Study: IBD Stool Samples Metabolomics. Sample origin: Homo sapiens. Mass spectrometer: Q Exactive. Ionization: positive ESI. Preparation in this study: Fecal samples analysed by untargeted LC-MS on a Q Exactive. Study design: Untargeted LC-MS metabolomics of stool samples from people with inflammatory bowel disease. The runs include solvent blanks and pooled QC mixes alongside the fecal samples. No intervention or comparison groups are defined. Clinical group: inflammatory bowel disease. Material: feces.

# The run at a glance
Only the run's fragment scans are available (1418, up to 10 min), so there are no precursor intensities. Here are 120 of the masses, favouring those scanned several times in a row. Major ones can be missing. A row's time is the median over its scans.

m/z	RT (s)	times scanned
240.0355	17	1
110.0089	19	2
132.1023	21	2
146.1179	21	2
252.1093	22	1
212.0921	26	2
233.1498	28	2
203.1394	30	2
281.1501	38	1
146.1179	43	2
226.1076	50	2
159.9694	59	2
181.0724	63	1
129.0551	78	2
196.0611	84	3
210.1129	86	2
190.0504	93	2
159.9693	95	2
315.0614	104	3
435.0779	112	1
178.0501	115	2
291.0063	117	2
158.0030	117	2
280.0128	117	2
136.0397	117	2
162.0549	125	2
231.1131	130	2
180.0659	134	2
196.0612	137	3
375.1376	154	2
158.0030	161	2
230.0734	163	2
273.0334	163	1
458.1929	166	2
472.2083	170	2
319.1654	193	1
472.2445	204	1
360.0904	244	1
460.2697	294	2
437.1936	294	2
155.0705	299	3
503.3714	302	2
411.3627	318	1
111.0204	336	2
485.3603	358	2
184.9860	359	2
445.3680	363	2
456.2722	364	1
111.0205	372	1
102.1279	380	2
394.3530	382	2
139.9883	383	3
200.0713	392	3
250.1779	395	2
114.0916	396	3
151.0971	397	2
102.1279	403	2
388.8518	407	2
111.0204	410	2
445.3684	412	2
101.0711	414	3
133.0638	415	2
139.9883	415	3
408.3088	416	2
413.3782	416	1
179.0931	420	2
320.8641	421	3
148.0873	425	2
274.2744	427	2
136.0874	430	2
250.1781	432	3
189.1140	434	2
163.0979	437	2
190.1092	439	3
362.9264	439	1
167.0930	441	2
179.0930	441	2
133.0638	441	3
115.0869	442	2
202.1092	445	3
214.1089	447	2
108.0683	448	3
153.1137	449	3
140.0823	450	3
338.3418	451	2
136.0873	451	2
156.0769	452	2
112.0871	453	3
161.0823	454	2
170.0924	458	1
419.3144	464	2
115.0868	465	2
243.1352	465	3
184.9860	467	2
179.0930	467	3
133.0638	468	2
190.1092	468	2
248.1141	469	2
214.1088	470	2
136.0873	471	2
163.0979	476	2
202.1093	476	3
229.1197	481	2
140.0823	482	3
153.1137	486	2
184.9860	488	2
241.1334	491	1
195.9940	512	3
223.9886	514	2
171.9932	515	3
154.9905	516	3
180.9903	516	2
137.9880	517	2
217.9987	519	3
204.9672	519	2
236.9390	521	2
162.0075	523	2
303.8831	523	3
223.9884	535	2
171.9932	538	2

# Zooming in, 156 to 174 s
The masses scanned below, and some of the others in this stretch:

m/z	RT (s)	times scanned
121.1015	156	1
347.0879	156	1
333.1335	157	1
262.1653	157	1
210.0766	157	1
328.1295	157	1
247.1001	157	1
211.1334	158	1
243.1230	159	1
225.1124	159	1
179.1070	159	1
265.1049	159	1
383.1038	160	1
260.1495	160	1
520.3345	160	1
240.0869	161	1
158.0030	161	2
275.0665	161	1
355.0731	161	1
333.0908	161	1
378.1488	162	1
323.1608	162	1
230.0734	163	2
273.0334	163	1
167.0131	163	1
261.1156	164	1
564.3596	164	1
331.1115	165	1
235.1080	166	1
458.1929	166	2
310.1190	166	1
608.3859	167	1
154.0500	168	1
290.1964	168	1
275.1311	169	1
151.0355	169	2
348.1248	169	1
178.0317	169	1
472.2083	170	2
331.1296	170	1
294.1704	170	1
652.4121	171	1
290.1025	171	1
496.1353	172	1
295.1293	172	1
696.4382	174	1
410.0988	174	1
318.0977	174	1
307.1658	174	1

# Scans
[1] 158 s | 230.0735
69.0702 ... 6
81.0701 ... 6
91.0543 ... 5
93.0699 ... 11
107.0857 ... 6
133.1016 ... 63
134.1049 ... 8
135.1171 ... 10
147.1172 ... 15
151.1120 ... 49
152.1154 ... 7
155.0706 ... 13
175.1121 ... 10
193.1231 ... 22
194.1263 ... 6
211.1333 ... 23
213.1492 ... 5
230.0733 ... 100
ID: Ion formula C14H13ClN+; adduct and structure open. This ion alone may not settle the call.

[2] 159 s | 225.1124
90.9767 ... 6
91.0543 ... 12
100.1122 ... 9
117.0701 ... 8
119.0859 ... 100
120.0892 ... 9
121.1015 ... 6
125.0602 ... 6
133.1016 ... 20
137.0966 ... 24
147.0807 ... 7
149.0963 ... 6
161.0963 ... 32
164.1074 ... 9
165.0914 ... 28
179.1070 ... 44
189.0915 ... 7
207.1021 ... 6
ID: Ion formula C12H17O4+; adduct and structure open. Confidence 1.00.
Fragment ions:
91.0543 C7H7+
117.0701 C9H9+
119.0859 C9H11+
121.1015 C9H13+
125.0602 C7H9O2+
133.1016 C10H13+ (C2H4O4 lost)
137.0966 C9H13O+ (C3H4O3 lost)
147.0807 C10H11O+ (C2H6O3 lost)
149.0963 C10H13O+ (C2H4O3 lost)
161.0963 C11H13O+ (CH2O2 + H2O lost)
165.0914 C10H13O2+ (C2H4O2 lost)
179.1070 C11H15O2+ (CH2O2 lost)
189.0915 C12H13O2+ (2 H2O lost)
207.1021 C12H15O3+ (H2O lost)

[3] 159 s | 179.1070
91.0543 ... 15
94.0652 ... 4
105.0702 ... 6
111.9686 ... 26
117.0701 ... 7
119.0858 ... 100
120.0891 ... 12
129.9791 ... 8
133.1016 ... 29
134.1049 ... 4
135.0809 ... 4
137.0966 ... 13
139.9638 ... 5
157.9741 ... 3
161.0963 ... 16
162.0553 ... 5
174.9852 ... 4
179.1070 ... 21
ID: Ion C11H15O2+, likely [M+H]+ of C11H14O2; structure open. Confidence 0.75.
Fragment ions:
91.0543 C7H7+ (C4H8O2 lost)
105.0702 C8H9+ (C3H6O2 lost)
117.0701 C9H9+ (C2H6O2 lost)
119.0858 C9H11+ (C2H4O2 lost)
133.1016 C10H13+ (CH2O2 lost)
137.0966 C9H13O+ (C2H2O lost)
161.0963 C11H13O+ (H2O lost)
179.1070 precursor

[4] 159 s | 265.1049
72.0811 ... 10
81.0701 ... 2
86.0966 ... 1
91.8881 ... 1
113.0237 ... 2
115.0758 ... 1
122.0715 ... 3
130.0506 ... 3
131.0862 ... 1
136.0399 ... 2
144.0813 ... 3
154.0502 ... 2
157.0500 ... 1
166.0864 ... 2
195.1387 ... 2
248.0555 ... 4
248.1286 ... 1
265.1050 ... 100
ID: Fragments with one fitting formula: 157.0500 C7H9O4+, 144.0813 C10H10N+, 130.0506 C5H8NO3+, 122.0715 C6H8N3+, 115.0758 C6H11O2+, 113.0237 C5H5O3+, 86.0966 C5H12N+, 81.0701 C6H9+, 72.0811 C4H10N+.

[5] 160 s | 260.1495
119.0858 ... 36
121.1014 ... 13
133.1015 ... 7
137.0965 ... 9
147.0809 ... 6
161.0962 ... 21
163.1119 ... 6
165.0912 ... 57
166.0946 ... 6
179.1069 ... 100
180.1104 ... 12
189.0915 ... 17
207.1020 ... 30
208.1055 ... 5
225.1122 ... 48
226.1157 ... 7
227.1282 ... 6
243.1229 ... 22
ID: Ion formula C12H22NO5+; adduct and structure open. Confidence 1.00.
Fragment ions:
119.0858 C9H11+
121.1014 C9H13+
133.1015 C10H13+
137.0965 C9H13O+
147.0809 C10H11O+
161.0962 C11H13O+
163.1119 C11H15O+
165.0912 C10H13O2+
179.1069 C11H15O2+
189.0915 C12H13O2+
207.1020 C12H15O3+ (2 H2O + NH3 lost)
225.1122 C12H17O4+ (H2O + NH3 lost)
243.1229 C12H19O5+ (NH3 lost)

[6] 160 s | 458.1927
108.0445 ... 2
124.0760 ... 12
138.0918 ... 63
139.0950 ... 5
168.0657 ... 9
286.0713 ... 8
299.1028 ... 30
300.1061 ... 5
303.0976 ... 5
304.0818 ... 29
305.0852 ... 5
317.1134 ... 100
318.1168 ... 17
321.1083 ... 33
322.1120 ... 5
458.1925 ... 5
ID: Ion formula probably C23H28N3O7+. Confidence 0.82.
Fragment ions:
124.0760 C7H10NO+
138.0918 C8H12NO+
168.0657 C8H10NO3+
286.0713 C15H12NO5+
299.1028 C16H15N2O4+
303.0976 C15H15N2O5+
304.0818 C15H14NO6+
317.1134 C16H17N2O5+
321.1083 C15H17N2O6+
458.1925 precursor

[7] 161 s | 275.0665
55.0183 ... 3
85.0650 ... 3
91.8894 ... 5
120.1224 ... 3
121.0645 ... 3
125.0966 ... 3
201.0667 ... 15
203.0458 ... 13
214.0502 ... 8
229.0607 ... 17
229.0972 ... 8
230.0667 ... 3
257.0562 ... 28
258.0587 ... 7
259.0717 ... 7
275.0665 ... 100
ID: Ion C13H11N2O5+, likely [M+H]+ of C13H10N2O5; structure open. Confidence 0.71.
Fragment ions:
55.0183 C3H3O+
201.0667 C11H9N2O2+ (C2H2O3 lost)
203.0458 C10H7N2O3+ (C3H4O2 lost)
214.0502 C12H8NO3+ (CH3NO2 lost)
229.0607 C12H9N2O3+ (CH2O2 lost)
257.0562 C13H9N2O4+ (H2O lost)
275.0665 precursor

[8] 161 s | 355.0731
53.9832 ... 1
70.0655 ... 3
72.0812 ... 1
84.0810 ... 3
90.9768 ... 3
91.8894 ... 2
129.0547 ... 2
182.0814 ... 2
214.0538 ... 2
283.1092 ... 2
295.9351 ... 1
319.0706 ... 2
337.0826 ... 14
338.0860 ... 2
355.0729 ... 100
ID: Ion formula C16H16N2NaO4S+; adduct and structure open. This ion alone may not settle the call.

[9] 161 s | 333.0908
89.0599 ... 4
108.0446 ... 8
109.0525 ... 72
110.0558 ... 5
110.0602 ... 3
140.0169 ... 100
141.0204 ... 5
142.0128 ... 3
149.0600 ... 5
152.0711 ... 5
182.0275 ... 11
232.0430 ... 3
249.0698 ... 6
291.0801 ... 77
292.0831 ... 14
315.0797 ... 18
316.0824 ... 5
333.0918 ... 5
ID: Ion formula C16H17N2O4S+; adduct and structure open. Confidence 1.00. Class: Thioethers.
Fragment ions:
108.0446 C6H6NO+
109.0525 C6H7NO+•
140.0169 C6H6NOS+
149.0600 C9H9O2+
152.0711 C8H10NO2+
182.0275 C8H8NO2S+
249.0698 C12H13N2O2S+ (C4H4O2 lost)
291.0801 C14H15N2O3S+ (C2H2O lost)
315.0797 C16H15N2O3S+ (H2O lost)
333.0918 precursor

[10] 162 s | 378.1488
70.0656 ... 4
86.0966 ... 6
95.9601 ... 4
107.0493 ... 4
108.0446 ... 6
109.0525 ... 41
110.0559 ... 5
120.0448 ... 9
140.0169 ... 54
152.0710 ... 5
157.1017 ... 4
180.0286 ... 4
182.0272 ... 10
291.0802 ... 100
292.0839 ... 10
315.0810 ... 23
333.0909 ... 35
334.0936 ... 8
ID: Precursor loses C2H7N to 333.0909. Ranked ion formulas (unconfirmed): C18H24N3O4S+, score 0.76. If right, neutral C18H23N3O4S, [M+H]+. If C18H24N3O4S+: fragments: 333.0909 C16H17N2O4S+, 315.0810 C16H15N2O3S+, 291.0802 C14H15N2O3S+, 182.0272 C8H8NO2S+, 180.0286 C8H6NO4+, 157.1017 C12H13+, 152.0710 C8H10NO2+, 140.0169 C6H6NOS+, 120.0448 C7H6NO+, 108.0446 C6H6NO+, 107.0493 C7H7O+, 86.0966 C5H12N+, 70.0656 C4H8N+.

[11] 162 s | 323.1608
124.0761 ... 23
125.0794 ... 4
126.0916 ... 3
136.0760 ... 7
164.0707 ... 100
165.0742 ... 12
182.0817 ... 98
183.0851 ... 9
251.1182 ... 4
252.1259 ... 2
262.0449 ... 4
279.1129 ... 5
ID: Ion formula probably C16H23N2O5+. Confidence 0.51.
Fragment ions:
124.0761 C7H10NO+
136.0760 C8H10NO+
164.0707 C9H10NO2+
182.0817 C9H12NO3+

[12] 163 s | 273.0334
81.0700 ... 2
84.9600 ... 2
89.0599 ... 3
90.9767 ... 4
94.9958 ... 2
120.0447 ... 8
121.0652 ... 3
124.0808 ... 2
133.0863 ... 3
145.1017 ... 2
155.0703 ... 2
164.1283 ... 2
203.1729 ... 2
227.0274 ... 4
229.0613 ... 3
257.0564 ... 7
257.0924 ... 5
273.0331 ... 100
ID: Ion formula probably C13H9N2O3S+. A better scan would help confirm this.

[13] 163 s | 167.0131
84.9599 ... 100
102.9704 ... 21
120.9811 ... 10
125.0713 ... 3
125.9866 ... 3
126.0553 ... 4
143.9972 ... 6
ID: Reads as inorganic or metal-containing ion. Confidence 0.80.

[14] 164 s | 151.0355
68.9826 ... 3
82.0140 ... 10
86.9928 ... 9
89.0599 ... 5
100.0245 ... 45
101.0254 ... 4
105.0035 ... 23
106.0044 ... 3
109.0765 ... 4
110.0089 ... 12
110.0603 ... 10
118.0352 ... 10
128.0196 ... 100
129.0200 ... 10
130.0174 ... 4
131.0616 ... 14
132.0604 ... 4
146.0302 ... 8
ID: Reads as magnesium adduct ion (MgC5H7N2O2+). Confidence 0.79.

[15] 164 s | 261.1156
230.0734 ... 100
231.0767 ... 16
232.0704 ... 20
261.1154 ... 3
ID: Likely 3-(4-chlorophenyl)-N-methyl-3-pyridin-2-ylpropan-1-amine, CNCCC(c1ccc(Cl)cc1)c1ccccn1 (C15H17ClN2, [M+H]+). Confidence 0.73.
Candidates for C15H17ClN2 [M+H]+, with the chance of each:
3-(4-chlorophenyl)-N-methyl-3-pyridin-2-ylpropan-1-amine, CNCCC(c1ccc(Cl)cc1)c1ccccn1 (0.73)
something else (0.27)
Fragment ions:
230.0734 C14H13ClN+ (CH5N lost)
261.1154 precursor

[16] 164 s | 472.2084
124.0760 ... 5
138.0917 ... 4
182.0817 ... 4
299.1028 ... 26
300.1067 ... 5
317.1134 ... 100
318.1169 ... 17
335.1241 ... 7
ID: Ion formula probably C24H30N3O7+. Confidence 0.51.
Fragment ions:
124.0760 C7H10NO+
138.0917 C8H12NO+
299.1028 C16H15N2O4+
317.1134 C16H17N2O5+
335.1241 C16H19N2O6+

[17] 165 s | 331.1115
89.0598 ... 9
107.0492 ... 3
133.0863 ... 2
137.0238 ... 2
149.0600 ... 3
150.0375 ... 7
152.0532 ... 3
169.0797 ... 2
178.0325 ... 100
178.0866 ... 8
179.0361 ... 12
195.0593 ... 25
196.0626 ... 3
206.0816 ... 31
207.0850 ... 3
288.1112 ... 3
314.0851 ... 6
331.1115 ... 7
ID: Likely NCCN1C(=O)C(O)C(c2ccc(O)cc2)Sc2ccccc21 (C17H18N2O3S, [M+H]+). Confidence 0.74. Class: Benzothiazepines.
Candidates for C17H18N2O3S [M+H]+, with the chance of each:
NCCN1C(=O)C(O)C(c2ccc(O)cc2)Sc2ccccc21 (0.74)
something else (0.26)
Fragment ions:
150.0375 C8H8NS+
178.0325 C9H8NOS+
178.0866 C10H12NO2+
195.0593 C9H11N2OS+
206.0816 C11H12NO3+
314.0851 C17H16NO3S+ (NH3 lost)
331.1115 precursor

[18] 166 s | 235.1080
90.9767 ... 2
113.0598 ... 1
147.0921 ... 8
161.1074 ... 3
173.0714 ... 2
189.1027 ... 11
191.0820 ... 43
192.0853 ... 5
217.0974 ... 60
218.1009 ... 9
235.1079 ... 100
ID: [M+H]+ of C12H14N2O3; best candidate, uncertain: 4-(2-hydroxyethyl)-6,7-dimethyl-1H-quinoxaline-2,3-dione, Cc1cc2[nH]c(=O)c(=O)n(CCO)c2cc1C. Confidence 0.56.
Candidates for C12H14N2O3 [M+H]+, with the chance of each:
4-(2-hydroxyethyl)-6,7-dimethyl-1H-quinoxaline-2,3-dione, Cc1cc2[nH]c(=O)c(=O)n(CCO)c2cc1C (0.56)
something else (0.44)
Fragment ions:
147.0921 C9H11N2+ (C3H4O3 lost)
161.1074 C10H13N2+ (C2H2O3 lost)
189.1027 C11H13N2O+ (CH2O2 lost)
191.0820 C10H11N2O2+ (C2H4O lost)
217.0974 C12H13N2O2+ (H2O lost)
235.1079 precursor

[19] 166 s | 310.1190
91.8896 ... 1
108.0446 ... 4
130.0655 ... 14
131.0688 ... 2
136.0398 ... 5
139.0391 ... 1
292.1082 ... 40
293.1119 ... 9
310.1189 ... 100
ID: Ion C17H16N3O3+, likely [M+H]+ of C17H15N3O3; structure open. Confidence 0.77.
Fragment ions:
108.0446 C6H6NO+
130.0655 C9H8N+
136.0398 C7H6NO2+
292.1082 C17H14N3O2+ (H2O lost)
310.1189 precursor

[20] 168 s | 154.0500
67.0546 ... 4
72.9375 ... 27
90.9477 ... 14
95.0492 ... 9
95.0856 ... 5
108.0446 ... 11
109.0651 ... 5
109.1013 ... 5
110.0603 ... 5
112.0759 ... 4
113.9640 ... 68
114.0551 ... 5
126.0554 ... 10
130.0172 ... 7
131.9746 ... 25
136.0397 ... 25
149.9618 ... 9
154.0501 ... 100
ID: Ion C7H8NO3+, likely [M+H]+ of C7H7NO3; structure open.

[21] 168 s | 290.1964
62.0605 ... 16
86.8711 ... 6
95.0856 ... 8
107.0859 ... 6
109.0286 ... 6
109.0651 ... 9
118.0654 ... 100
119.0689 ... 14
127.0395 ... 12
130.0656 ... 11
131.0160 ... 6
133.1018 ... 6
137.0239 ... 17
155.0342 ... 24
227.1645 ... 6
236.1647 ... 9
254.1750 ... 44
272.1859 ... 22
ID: Ion C14H28NO5+, likely [M+H]+ of C14H27NO5; structure open. Confidence 0.76.
Fragment ions:
62.0605 C2H8NO+
95.0856 C7H11+
107.0859 C8H11+
109.0286 C6H5O2+
109.0651 C7H9O+
118.0654 C8H8N+
127.0395 C6H7O3+
130.0656 C9H8N+
133.1018 C10H13+
137.0239 C7H5O3+
155.0342 C7H7O4+
227.1645 C13H23O3+ (CH5NO2 lost)
236.1647 C14H22NO2+ (3 H2O lost)
254.1750 C14H24NO3+ (2 H2O lost)
272.1859 C14H26NO4+ (H2O lost)

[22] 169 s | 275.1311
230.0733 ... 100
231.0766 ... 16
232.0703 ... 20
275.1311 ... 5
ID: Likely chlorpheniramine, CN(C)CCC(c1ccc(Cl)cc1)c1ccccn1 (C16H19ClN2, [M+H]+). Confidence 0.83.
Candidates for C16H19ClN2 [M+H]+, with the chance of each:
chlorpheniramine, CN(C)CCC(c1ccc(Cl)cc1)c1ccccn1 (0.83)
something else (0.17)
Fragment ions:
230.0733 C14H13ClN+ (C2H7N lost)
275.1311 precursor

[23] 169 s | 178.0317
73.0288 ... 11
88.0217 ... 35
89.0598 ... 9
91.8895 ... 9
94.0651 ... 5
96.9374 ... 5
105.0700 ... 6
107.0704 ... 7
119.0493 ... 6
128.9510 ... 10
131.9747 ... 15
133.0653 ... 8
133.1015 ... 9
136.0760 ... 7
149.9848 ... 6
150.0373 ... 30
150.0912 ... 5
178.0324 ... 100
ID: Precursor loses CO to 150.0373.

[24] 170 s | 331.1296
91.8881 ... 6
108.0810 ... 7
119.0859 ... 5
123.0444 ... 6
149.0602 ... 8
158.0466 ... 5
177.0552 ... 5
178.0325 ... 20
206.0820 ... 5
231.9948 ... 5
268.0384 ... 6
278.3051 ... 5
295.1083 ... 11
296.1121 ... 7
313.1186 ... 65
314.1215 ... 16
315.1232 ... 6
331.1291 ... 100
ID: Ion C17H19N2O5+, likely [M+H]+ of C17H18N2O5; structure open. A better scan would help confirm this. Confidence 0.90.
Fragment ions:
108.0810 C7H10N+
119.0859 C9H11+
123.0444 C7H7O2+
149.0602 C9H9O2+
177.0552 C10H9O3+
206.0820 C11H12NO3+
295.1083 C17H15N2O3+ (2 H2O lost)
313.1186 C17H17N2O4+ (H2O lost)
331.1291 precursor

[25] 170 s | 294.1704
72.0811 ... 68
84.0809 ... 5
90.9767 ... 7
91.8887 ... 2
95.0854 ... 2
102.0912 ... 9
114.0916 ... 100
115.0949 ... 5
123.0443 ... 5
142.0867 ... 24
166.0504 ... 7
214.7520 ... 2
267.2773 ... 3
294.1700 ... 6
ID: Ion formula C16H24NO4+; adduct and structure open. Confidence 0.99.
Fragment ions:
72.0811 C4H10N+
84.0809 C5H10N+
102.0912 C5H12NO+
114.0916 C6H12NO+
123.0443 C7H7O2+
142.0867 C7H12NO2+
166.0504 C8H8NO3+
294.1700 precursor

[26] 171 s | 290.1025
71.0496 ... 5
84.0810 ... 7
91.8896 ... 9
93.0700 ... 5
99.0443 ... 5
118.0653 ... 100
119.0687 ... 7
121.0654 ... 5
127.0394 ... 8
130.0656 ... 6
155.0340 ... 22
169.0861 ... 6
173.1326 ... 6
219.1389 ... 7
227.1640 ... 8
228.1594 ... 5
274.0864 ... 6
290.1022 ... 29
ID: Ion formula probably C15H16NO5+. This ion alone may not settle the call. Confidence 0.51.
Fragment ions:
71.0496 C4H7O+
93.0700 C7H9+
99.0443 C5H7O2+
121.0654 C8H9O+
127.0394 C6H7O3+
155.0340 C7H7O4+
169.0861 C9H13O3+
290.1022 precursor

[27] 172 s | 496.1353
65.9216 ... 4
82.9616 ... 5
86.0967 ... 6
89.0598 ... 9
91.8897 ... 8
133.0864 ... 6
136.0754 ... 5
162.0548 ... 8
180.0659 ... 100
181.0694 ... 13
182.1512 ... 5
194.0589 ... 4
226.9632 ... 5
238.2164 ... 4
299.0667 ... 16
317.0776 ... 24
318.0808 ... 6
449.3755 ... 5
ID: Fragments with one fitting formula: 133.0864 C6H13O3+, 89.0598 C4H9O2+, 86.0967 C5H12N+.

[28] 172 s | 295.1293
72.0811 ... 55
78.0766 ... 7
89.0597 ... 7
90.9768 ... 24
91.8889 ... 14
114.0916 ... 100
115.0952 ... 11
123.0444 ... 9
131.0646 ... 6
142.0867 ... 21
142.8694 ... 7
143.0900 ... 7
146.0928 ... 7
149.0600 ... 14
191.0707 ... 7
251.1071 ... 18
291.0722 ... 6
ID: Ion C14H19N2O5+, likely [M+H]+ of C14H18N2O5; structure open. Confidence 0.94.
Candidates for C14H18N2O5 [M+H]+, with the chance of each:
CC(=O)NC(C(=O)Nc1ccc(O)c(C(=O)O)c1)C(C)C (0.10)
something else (0.90)
Fragment ions:
72.0811 C4H10N+
89.0597 C4H9O2+
114.0916 C6H12NO+
123.0444 C7H7O2+
142.0867 C7H12NO2+
149.0600 C9H9O2+
191.0707 C11H11O3+

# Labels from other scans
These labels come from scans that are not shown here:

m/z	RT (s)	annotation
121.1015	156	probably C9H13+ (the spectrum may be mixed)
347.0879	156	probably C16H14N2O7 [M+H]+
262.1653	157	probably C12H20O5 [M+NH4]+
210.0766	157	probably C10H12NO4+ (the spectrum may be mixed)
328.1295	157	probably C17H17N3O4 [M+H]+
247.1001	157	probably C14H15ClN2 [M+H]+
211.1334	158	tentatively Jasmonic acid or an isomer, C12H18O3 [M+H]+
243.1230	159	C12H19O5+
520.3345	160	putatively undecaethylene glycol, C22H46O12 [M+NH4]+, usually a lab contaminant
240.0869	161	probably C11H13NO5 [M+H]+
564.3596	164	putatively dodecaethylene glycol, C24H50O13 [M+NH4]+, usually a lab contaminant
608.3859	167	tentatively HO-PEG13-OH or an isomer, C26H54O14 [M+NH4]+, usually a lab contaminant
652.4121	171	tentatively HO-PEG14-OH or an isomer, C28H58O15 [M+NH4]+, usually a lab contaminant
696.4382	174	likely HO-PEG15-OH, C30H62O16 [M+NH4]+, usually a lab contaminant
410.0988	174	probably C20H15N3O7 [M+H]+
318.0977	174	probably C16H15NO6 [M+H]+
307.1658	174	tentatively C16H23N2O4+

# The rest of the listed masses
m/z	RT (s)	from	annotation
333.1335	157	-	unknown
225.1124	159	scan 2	C12H17O4+
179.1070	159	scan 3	probably C11H14O2 [M+H]+
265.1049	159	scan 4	unknown
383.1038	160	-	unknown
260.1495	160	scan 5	C12H22NO5+
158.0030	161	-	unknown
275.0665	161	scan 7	probably C13H10N2O5 [M+H]+
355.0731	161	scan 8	probably C16H16N2NaO4S+
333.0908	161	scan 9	C16H17N2O4S+
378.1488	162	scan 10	unknown
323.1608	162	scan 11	tentatively C16H23N2O5+
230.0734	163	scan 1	probably C14H13ClN+
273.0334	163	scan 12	tentatively C13H9N2O3S+
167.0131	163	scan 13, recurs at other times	probably an inorganic or metal-containing ion (perhaps background, or a peak's tail)
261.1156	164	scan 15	likely 3-(4-chlorophenyl)-N-methyl-3-pyridin-2-ylpropan-1-amine, C15H17ClN2 [M+H]+
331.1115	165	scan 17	likely NCCN1C(=O)C(O)C(c2ccc(O)cc2)Sc2ccccc21, C17H18N2O3S [M+H]+
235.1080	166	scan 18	tentatively 4-(2-hydroxyethyl)-6,7-dimethyl-1H-quinoxaline-2,3-dione, C12H14N2O3 [M+H]+
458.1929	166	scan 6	tentatively C23H28N3O7+
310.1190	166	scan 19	probably C17H15N3O3 [M+H]+
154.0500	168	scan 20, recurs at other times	probably C7H7NO3 [M+H]+ (perhaps background, or a peak's tail)
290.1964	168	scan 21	probably C14H27NO5 [M+H]+
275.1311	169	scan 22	likely chlorpheniramine, C16H19ClN2 [M+H]+
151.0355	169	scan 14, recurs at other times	probably a magnesium adduct ion (perhaps background, or a peak's tail)
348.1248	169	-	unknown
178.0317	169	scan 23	unknown
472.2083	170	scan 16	tentatively C24H30N3O7+
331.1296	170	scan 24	probably C17H18N2O5 [M+H]+
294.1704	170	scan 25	C16H24NO4+
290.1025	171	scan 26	tentatively C15H16NO5+
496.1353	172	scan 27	unknown
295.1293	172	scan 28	probably C14H18N2O5 [M+H]+